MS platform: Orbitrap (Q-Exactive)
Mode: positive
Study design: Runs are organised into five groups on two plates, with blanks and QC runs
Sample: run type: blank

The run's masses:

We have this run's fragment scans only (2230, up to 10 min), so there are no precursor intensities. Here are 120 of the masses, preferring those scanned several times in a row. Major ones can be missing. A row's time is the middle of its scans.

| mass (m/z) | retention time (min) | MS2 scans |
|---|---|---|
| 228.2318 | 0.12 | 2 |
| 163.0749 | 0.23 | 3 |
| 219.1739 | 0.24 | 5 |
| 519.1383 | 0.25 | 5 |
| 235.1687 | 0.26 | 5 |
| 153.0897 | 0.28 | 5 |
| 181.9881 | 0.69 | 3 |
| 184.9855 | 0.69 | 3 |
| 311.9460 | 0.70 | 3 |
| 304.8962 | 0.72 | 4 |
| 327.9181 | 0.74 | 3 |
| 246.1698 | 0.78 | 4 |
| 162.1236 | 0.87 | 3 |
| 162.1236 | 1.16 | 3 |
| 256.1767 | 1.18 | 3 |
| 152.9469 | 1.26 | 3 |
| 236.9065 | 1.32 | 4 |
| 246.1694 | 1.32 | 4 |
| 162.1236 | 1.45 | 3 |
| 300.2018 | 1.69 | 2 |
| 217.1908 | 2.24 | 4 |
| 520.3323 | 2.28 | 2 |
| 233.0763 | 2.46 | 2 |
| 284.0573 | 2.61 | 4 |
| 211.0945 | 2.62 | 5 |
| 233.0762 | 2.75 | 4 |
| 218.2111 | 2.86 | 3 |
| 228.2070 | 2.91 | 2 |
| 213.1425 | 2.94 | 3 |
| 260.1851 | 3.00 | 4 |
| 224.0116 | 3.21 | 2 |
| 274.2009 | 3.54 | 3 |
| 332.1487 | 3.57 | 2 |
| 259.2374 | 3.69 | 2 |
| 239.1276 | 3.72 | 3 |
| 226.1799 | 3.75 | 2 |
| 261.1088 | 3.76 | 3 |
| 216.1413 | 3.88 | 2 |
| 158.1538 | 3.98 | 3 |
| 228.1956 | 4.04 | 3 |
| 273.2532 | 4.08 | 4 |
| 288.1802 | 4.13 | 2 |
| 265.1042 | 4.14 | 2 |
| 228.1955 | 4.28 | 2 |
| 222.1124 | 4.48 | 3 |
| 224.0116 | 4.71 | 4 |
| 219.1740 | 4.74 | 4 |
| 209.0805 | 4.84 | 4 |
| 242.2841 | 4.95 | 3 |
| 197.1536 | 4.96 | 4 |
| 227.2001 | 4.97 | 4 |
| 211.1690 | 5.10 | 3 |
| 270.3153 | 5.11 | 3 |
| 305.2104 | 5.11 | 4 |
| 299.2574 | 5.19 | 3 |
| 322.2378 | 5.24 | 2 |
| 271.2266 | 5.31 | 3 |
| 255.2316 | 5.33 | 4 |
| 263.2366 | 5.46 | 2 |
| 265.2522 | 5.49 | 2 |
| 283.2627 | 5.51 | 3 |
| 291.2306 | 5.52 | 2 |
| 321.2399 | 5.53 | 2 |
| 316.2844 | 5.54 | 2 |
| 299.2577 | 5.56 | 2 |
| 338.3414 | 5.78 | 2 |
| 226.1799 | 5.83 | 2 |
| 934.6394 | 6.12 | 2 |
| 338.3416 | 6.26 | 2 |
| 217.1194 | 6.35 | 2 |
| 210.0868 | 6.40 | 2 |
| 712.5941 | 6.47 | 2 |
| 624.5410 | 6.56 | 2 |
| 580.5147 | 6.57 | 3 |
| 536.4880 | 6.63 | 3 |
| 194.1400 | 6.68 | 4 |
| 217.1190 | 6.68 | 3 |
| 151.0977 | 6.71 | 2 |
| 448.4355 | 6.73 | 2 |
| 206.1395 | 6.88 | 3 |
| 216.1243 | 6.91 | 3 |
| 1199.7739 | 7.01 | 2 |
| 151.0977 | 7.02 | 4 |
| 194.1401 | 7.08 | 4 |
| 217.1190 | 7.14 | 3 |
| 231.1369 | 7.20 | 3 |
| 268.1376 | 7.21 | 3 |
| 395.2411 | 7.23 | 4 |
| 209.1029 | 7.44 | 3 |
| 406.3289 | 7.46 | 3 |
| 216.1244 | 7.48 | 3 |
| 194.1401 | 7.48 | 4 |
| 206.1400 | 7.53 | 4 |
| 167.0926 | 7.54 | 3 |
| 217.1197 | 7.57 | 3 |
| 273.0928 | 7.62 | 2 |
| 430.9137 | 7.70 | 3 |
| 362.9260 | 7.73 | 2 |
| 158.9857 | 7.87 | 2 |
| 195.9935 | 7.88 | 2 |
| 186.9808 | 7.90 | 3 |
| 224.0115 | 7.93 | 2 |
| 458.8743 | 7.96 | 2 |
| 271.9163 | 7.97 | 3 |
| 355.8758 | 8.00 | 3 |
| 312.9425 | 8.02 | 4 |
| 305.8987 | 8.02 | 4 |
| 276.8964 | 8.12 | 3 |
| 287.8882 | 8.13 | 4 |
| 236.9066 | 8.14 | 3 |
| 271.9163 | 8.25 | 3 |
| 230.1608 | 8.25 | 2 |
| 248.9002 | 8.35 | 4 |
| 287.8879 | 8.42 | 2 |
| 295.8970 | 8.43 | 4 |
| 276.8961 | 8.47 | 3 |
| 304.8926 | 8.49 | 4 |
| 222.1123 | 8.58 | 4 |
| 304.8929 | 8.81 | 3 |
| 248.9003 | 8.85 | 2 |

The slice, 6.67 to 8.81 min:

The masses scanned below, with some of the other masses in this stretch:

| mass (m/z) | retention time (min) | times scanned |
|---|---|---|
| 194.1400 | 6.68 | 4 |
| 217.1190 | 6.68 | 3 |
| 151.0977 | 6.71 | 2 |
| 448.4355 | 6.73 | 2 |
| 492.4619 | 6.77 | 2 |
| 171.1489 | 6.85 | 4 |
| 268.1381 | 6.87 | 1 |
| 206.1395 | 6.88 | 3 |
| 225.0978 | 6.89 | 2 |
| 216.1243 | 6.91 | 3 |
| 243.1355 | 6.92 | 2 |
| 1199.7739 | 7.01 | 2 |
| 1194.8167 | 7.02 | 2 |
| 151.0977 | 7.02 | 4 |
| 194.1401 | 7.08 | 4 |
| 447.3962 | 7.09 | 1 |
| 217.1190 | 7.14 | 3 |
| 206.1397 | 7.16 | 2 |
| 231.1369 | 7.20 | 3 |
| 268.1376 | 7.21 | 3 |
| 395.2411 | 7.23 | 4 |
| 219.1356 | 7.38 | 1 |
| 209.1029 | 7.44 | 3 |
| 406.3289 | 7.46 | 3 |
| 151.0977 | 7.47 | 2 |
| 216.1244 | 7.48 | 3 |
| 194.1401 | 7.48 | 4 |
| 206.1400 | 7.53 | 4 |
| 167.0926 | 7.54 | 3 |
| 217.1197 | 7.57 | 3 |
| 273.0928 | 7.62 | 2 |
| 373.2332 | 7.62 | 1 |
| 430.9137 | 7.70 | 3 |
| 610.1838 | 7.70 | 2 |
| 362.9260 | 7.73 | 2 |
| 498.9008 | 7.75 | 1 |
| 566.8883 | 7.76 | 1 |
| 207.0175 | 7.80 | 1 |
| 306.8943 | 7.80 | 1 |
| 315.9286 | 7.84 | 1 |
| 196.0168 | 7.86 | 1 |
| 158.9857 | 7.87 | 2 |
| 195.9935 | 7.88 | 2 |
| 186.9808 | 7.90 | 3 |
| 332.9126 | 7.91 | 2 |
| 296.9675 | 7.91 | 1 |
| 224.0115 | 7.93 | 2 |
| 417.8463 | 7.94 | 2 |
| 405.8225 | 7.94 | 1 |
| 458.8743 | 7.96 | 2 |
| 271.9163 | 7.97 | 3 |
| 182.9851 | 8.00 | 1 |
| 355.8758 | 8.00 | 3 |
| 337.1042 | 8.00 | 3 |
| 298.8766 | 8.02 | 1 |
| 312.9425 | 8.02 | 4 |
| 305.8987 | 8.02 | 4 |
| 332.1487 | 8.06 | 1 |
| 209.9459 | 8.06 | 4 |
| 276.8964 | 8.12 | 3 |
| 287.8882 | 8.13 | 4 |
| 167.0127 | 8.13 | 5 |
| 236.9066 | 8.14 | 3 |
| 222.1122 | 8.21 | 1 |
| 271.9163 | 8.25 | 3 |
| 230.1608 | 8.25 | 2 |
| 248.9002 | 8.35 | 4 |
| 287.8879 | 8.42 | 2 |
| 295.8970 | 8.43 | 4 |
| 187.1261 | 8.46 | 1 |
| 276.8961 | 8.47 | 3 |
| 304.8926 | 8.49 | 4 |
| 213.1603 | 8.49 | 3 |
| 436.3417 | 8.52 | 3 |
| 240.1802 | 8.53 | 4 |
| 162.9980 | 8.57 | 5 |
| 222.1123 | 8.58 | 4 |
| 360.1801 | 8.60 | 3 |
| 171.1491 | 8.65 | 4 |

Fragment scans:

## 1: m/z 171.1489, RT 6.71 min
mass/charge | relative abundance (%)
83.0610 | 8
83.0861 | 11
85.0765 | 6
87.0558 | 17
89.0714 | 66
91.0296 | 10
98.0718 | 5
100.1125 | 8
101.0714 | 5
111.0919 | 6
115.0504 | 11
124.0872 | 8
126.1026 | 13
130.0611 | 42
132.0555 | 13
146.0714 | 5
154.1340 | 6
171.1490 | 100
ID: Tentative composition C9H19N2O+. Estimated probability 0.64.
Assigned peaks: m/z 83.0610 C4H7N2+; m/z 83.0861 C6H11+; m/z 85.0765 C4H9N2+; m/z 87.0558 C3H7N2O+; m/z 89.0714 C3H9N2O+; m/z 100.1125 C6H14N+; m/z 101.0714 C4H9N2O+; m/z 111.0919 C6H11N2+; m/z 171.1490 C9H19N2O+ precursor

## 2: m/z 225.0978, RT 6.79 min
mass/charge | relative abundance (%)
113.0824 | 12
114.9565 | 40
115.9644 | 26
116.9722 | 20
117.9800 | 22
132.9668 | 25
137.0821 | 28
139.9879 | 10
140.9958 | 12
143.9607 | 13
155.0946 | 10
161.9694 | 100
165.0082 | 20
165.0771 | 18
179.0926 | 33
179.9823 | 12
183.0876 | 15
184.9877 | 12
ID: Tentative composition C9H13N4O3+. This spectrum alone may not be enough to confirm it. Much of the strong signal is not assigned to this ion.

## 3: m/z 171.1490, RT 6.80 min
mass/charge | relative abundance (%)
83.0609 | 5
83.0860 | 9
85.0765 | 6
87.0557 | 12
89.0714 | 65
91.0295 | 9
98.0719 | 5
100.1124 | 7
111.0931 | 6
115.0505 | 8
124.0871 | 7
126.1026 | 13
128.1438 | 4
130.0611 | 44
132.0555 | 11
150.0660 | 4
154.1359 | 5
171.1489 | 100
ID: Tentative composition C9H19N2O+. Estimated probability 0.64.
Assigned peaks: m/z 83.0609 C4H7N2+; m/z 83.0860 C6H11+; m/z 85.0765 C4H9N2+; m/z 87.0557 C3H7N2O+; m/z 89.0714 C3H9N2O+; m/z 100.1124 C6H14N+; m/z 128.1438 C8H18N+; m/z 171.1489 C9H19N2O+ precursor

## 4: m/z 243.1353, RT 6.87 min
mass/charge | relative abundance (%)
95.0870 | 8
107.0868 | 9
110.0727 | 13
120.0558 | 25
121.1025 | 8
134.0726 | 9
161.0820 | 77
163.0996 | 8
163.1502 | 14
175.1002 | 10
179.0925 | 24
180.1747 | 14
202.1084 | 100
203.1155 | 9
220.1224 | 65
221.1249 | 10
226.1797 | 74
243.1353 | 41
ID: Composition C12H15N6+; not identified further. This ion alone may not settle the call.

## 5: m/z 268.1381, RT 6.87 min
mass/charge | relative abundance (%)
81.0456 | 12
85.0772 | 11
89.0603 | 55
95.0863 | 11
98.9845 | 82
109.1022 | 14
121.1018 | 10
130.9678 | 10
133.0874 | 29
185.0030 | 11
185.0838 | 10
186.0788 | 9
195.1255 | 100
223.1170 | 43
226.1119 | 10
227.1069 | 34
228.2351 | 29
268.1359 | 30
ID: Neutral losses: CH3NO to 223.1170. Low-mass fragments fit 121.1018 C9H13+, 95.0863 C7H11+, 89.0603 C4H9O2+.

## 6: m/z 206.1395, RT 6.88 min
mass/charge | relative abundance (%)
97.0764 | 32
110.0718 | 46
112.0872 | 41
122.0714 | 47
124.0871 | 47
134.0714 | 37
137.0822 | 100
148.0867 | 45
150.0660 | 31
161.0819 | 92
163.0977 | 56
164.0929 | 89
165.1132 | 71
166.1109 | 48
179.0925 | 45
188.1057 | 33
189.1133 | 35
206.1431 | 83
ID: Neutral losses: NH3 to 189.1133, C3H6 to 164.0929, C2H7N to 161.0819. Low-mass fragments fit 137.0822 C6H9N4+, 134.0714 C7H8N3+, 124.0871 C6H10N3+, 122.0714 C6H8N3+, 112.0872 C5H10N3+, 110.0718 C5H8N3+, 97.0764 C5H9N2+.

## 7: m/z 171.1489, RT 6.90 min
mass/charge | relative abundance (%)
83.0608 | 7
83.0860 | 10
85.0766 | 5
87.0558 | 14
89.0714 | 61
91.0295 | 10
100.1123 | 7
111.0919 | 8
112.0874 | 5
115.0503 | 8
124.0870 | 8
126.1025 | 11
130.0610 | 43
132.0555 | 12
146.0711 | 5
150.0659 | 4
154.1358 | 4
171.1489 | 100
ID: C9H19N2O+; most likely C9H18N2O as [M+H]+. No structure assigned. This scan alone may not settle the call. Estimated probability 0.78.
Ranked candidates for C9H18N2O [M+H]+: 2-amino-N-cyclohexylpropanamide, CC(N)C(=O)NC1CCCCC1, p=18%; 1-Cyclohexyl-3-ethylurea, CCNC(=O)NC1CCCCC1, p=8%; none of these, p=74%
Assigned peaks: m/z 83.0608 C4H7N2+; m/z 83.0860 C6H11+; m/z 85.0766 C4H9N2+; m/z 87.0558 C3H7N2O+; m/z 89.0714 C3H9N2O+; m/z 100.1123 C6H14N+; m/z 111.0919 C6H11N2+; m/z 171.1489 C9H19N2O+ precursor

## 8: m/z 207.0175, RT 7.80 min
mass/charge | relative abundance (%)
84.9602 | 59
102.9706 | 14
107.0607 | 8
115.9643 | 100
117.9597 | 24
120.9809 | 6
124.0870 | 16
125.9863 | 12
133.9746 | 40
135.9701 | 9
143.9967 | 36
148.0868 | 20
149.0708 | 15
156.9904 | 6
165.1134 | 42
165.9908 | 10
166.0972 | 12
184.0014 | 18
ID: Unassigned.

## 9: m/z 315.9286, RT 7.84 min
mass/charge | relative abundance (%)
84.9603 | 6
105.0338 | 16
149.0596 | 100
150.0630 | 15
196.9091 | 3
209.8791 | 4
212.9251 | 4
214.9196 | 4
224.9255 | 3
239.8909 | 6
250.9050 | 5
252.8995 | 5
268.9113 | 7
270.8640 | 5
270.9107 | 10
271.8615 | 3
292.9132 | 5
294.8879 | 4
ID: Reads as inorganic or metal-containing ion. Estimated probability 0.80.

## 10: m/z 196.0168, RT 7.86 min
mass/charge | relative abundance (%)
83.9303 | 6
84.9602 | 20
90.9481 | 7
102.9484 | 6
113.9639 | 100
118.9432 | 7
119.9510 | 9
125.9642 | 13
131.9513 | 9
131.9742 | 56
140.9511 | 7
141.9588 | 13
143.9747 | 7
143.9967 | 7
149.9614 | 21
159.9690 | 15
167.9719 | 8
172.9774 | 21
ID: Reads as inorganic or metal-containing ion. Estimated probability 0.80.

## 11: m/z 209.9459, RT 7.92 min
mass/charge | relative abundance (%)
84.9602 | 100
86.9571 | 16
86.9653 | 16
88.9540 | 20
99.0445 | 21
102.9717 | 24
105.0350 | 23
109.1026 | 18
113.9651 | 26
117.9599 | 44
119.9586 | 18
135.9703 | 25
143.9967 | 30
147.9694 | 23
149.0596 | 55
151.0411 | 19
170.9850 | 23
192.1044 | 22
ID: Reads as inorganic or metal-containing ion. This scan alone may not settle the call. Estimated probability 0.78.

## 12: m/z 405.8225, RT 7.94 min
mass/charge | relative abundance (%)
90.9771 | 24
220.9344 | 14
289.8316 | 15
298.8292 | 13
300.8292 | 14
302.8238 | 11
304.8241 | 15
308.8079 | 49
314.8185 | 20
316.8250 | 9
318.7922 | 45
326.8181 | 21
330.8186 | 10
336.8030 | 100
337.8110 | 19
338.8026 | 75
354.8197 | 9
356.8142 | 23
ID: Reads as inorganic or metal-containing ion. Estimated probability 0.80.

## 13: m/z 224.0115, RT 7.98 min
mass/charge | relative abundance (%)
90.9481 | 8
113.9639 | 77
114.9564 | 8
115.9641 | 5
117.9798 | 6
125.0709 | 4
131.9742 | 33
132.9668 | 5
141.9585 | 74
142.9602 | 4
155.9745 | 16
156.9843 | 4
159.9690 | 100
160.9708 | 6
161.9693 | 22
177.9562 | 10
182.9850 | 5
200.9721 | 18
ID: Reads as inorganic or metal-containing ion. Estimated probability 0.80.

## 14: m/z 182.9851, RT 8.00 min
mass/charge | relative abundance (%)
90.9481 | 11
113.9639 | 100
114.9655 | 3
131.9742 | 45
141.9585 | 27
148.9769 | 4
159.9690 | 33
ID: Reads as inorganic or metal-containing ion. Estimated probability 0.80.

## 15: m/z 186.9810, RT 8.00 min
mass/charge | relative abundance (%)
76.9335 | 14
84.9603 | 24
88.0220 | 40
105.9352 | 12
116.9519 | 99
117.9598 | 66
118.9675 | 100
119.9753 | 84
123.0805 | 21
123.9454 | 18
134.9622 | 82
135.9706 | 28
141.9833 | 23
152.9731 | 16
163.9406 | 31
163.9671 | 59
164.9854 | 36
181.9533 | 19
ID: Reads as inorganic or metal-containing ion. Estimated probability 0.80.

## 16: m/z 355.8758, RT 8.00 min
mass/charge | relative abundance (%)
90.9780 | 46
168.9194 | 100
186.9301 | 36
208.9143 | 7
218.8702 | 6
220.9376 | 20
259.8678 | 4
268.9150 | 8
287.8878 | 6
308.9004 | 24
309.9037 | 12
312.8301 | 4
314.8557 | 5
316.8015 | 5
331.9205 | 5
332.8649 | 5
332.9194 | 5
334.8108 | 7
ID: Reads as inorganic or metal-containing ion. Estimated probability 0.80.

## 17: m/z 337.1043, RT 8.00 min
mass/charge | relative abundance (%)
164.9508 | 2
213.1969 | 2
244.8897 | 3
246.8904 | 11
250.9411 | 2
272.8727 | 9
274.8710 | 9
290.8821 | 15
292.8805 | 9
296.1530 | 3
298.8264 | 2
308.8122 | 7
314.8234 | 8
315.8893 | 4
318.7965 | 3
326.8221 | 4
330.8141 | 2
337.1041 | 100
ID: Composition C18H18NaO5+; not identified further. This ion alone may not settle the call.

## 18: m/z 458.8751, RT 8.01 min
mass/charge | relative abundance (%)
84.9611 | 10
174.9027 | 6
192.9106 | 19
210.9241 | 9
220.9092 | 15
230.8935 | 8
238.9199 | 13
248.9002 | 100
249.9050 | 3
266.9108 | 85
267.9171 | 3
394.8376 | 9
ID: Reads as inorganic or metal-containing ion. Estimated probability 0.80.

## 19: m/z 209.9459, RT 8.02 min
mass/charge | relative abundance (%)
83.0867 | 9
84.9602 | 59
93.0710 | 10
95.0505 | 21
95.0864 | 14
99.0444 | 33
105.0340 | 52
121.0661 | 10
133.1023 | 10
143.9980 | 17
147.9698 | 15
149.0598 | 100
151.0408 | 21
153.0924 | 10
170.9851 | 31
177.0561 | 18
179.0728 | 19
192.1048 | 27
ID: Reads as inorganic or metal-containing ion. This scan alone may not settle the call. Estimated probability 0.77.

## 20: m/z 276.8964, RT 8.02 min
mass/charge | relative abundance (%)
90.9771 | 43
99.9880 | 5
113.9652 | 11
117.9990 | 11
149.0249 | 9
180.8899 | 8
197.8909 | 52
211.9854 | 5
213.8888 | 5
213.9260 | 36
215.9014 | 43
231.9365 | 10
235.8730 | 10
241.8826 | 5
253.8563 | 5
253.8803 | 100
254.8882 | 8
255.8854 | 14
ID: Reads as inorganic or metal-containing ion. Estimated probability 0.80.

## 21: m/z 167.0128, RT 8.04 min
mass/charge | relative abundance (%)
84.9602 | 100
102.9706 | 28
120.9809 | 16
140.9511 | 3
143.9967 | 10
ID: Reads as inorganic or metal-containing ion. Estimated probability 0.80.

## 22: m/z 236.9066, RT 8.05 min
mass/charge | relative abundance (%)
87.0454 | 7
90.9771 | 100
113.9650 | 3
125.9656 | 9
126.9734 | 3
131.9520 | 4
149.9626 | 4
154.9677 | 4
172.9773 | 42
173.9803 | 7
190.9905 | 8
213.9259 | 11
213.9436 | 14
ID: Reads as inorganic or metal-containing ion. Estimated probability 0.80.

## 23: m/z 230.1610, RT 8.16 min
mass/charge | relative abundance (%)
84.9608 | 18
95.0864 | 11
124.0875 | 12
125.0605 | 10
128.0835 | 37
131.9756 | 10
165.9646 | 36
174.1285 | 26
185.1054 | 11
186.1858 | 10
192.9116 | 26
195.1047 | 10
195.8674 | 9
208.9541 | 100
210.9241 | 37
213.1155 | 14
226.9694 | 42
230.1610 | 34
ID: Low-mass fragments fit 124.0875 C6H10N3+.

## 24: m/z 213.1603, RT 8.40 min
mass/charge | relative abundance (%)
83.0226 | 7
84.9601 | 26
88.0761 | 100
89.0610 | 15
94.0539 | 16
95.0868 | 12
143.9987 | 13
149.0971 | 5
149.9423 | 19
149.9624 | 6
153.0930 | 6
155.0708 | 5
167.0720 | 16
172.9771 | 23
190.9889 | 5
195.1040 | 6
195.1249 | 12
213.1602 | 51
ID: Tentative composition C11H21N2O2+. This spectrum alone may not be enough to confirm it.

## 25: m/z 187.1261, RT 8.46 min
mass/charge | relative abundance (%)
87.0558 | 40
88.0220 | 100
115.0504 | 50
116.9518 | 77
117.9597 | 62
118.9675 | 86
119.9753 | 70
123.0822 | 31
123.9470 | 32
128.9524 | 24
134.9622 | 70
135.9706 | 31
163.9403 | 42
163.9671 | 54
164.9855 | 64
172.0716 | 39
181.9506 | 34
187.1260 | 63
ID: Reads as inorganic or metal-containing ion. Estimated probability 0.80.

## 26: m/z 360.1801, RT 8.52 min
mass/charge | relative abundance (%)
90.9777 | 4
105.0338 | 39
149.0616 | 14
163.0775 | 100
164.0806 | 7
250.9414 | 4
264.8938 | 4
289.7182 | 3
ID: Composition C20H26NO5+; not identified further. This ion alone may not settle the call. Much of the strong signal is not assigned to this ion.

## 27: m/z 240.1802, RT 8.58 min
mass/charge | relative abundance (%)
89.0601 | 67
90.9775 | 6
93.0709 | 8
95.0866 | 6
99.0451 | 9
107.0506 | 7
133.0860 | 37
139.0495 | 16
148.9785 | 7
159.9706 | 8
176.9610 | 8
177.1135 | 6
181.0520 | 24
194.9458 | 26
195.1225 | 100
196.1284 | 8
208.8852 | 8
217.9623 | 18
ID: [M+NH4]+ of C10H22O5; best candidate, uncertain: 3,6,9,12-Tetraoxatetradecan-1-ol, CCOCCOCCOCCOCCO. This scan alone may not settle the call. Estimated probability 0.68.
Ranked candidates for C10H22O5 [M+NH4]+: 3,6,9,12-Tetraoxatetradecan-1-ol, CCOCCOCCOCCOCCO, p=68%; none of these, p=32%
Assigned peaks: m/z 89.0601 C4H9O2+; m/z 93.0709 C7H9+; m/z 95.0866 C7H11+; m/z 99.0451 C5H7O2+; m/z 177.1135 C8H17O4+; m/z 195.1225 C8H19O5+

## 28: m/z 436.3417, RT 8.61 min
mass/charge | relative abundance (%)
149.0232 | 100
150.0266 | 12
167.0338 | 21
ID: C26H46NO4+; most likely C26H42O4 as [M+NH4]+. No structure assigned. Estimated probability 0.84. Likely class: Benzene and substituted derivatives.
Ranked candidates for C26H42O4 [M+NH4]+: Dinonyl phthalate, CCCCCCCCCOC(=O)c1ccccc1C(=O)OCCCCCCCCC, p=10%; dinonan-2-yl benzene-1,3-dicarboxylate, CCCCCCCC(C)OC(=O)c1cccc(C(=O)OC(C)CCCCCCC)c1, p=3%; Di(2,6-dimethyl-4-heptyl) phthalate, CC(C)CC(CC(C)C)OC(=O)c1ccccc1C(=O)OC(CC(C)C)CC(C)C, p=3%; none of these, p=84%
Assigned peaks: m/z 149.0232 C8H5O3+; m/z 167.0338 C8H7O4+

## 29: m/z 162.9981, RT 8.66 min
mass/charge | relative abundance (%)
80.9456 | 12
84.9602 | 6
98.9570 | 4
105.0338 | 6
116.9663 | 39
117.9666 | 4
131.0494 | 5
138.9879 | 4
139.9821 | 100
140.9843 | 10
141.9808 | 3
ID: Reads as inorganic or metal-containing ion. Estimated probability 0.80.

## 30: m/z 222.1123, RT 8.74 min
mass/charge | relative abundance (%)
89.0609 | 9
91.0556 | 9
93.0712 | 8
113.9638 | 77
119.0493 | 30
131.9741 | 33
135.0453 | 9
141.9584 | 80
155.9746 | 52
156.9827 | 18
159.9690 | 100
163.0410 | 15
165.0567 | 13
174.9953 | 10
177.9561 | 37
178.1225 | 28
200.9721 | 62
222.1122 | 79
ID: Composition C12H16NO3+; not identified further. This scan alone may not settle the call. Much of the strong signal is not assigned to this ion.

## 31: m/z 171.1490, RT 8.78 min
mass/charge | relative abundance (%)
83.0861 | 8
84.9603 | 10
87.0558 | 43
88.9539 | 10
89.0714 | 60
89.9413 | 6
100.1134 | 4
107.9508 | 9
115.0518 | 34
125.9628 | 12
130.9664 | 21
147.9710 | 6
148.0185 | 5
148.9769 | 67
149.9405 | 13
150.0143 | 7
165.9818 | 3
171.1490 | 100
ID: Tentative composition C9H19N2O+.

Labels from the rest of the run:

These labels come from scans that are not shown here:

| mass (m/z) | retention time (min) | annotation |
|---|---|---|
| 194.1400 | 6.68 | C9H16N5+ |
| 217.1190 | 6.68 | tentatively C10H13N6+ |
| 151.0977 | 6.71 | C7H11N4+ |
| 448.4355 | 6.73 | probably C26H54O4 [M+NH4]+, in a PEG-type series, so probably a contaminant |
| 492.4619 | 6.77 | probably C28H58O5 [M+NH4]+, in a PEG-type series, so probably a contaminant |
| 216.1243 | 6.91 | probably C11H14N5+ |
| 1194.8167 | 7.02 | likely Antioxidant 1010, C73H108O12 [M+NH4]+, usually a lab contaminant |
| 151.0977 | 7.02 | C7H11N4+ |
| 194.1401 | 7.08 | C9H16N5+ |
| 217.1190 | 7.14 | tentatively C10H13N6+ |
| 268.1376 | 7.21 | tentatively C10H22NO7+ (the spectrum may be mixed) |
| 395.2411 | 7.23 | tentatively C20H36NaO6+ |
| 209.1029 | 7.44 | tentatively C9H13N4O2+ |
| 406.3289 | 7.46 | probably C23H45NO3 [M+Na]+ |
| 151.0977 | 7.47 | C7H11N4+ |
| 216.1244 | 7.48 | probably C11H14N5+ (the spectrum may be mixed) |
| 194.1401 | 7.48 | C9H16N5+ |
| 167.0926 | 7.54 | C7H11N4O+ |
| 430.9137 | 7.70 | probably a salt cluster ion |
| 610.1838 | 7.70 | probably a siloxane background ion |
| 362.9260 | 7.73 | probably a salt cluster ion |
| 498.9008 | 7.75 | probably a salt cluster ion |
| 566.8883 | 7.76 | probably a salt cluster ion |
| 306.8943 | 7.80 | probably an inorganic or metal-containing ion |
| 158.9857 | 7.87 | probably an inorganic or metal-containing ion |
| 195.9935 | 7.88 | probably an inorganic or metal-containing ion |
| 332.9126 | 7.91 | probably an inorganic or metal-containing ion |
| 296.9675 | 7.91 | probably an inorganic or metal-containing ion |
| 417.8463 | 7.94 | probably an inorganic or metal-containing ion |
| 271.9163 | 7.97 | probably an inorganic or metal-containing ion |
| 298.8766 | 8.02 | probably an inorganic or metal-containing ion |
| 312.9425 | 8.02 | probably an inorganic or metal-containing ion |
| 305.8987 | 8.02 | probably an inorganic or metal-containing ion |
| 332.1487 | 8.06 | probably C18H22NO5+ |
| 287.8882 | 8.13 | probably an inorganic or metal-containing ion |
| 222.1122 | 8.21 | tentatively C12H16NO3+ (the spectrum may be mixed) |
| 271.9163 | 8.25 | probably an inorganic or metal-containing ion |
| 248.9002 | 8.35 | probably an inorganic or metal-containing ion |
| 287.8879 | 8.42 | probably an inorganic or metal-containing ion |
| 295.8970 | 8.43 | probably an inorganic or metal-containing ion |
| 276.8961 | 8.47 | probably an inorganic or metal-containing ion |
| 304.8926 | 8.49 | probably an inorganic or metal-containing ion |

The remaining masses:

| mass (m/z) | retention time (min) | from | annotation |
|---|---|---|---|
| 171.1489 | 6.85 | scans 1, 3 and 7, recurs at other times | probably C9H18N2O [M+H]+ (perhaps background, or a peak's tail) |
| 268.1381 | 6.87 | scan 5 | unknown |
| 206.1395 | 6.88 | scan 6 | unknown |
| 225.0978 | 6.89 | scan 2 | tentatively C9H13N4O3+ (the spectrum may be mixed) |
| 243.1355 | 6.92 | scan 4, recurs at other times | probably C12H15N6+ (perhaps background, or a peak's tail) |
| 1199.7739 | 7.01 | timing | probably [M+Na]+ of the molecule that gives 1194.8167 (likely Antioxidant 1010), usually a lab contaminant |
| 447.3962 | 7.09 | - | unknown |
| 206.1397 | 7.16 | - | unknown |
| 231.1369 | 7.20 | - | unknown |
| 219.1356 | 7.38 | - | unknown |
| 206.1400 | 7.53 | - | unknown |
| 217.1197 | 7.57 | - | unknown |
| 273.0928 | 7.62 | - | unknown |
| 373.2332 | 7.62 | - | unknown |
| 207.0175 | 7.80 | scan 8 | unknown |
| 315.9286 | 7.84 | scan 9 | probably an inorganic or metal-containing ion |
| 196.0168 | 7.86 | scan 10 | probably an inorganic or metal-containing ion |
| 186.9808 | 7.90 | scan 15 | probably an inorganic or metal-containing ion |
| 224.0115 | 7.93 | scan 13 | probably an inorganic or metal-containing ion |
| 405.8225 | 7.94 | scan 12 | probably an inorganic or metal-containing ion |
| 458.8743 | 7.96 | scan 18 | probably an inorganic or metal-containing ion |
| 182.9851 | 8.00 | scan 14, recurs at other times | probably an inorganic or metal-containing ion (perhaps background, or a peak's tail) |
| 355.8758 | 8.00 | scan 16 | probably an inorganic or metal-containing ion |
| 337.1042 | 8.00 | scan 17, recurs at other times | probably C18H18NaO5+ (perhaps background, or a peak's tail) |
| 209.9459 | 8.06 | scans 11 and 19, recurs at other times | probably an inorganic or metal-containing ion (perhaps background, or a peak's tail) |
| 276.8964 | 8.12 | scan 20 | probably an inorganic or metal-containing ion |
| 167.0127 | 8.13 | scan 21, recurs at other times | probably an inorganic or metal-containing ion (perhaps background, or a peak's tail) |
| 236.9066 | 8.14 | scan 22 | probably an inorganic or metal-containing ion |
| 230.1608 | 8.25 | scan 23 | unknown |
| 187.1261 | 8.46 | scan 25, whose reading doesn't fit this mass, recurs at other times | unknown (perhaps background, or a peak's tail) |
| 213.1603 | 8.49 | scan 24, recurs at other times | tentatively C11H21N2O2+ (perhaps background, or a peak's tail) |
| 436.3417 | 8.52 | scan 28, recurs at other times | probably C26H42O4 [M+NH4]+ (perhaps background, or a peak's tail) |
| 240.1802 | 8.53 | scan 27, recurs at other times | tentatively 3,6,9,12-Tetraoxatetradecan-1-ol, C10H22O5 [M+NH4]+, usually a lab contaminant (perhaps background, or a peak's tail) |
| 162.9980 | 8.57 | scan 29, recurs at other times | probably an inorganic or metal-containing ion (perhaps background, or a peak's tail) |
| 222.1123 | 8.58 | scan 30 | probably C12H16NO3+ (the spectrum may be mixed) |
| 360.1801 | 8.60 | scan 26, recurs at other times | probably C20H26NO5+ (the spectrum may be mixed) (perhaps background, or a peak's tail) |
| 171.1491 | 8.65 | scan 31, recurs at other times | tentatively C9H19N2O+ (perhaps background, or a peak's tail) |

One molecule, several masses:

- At 7.02 min, 2 masses probably come from one molecule, likely Antioxidant 1010 (C73H108O12), usually a lab contaminant: 1194.8167 [M+NH4]+ and 1199.7739 [M+Na]+.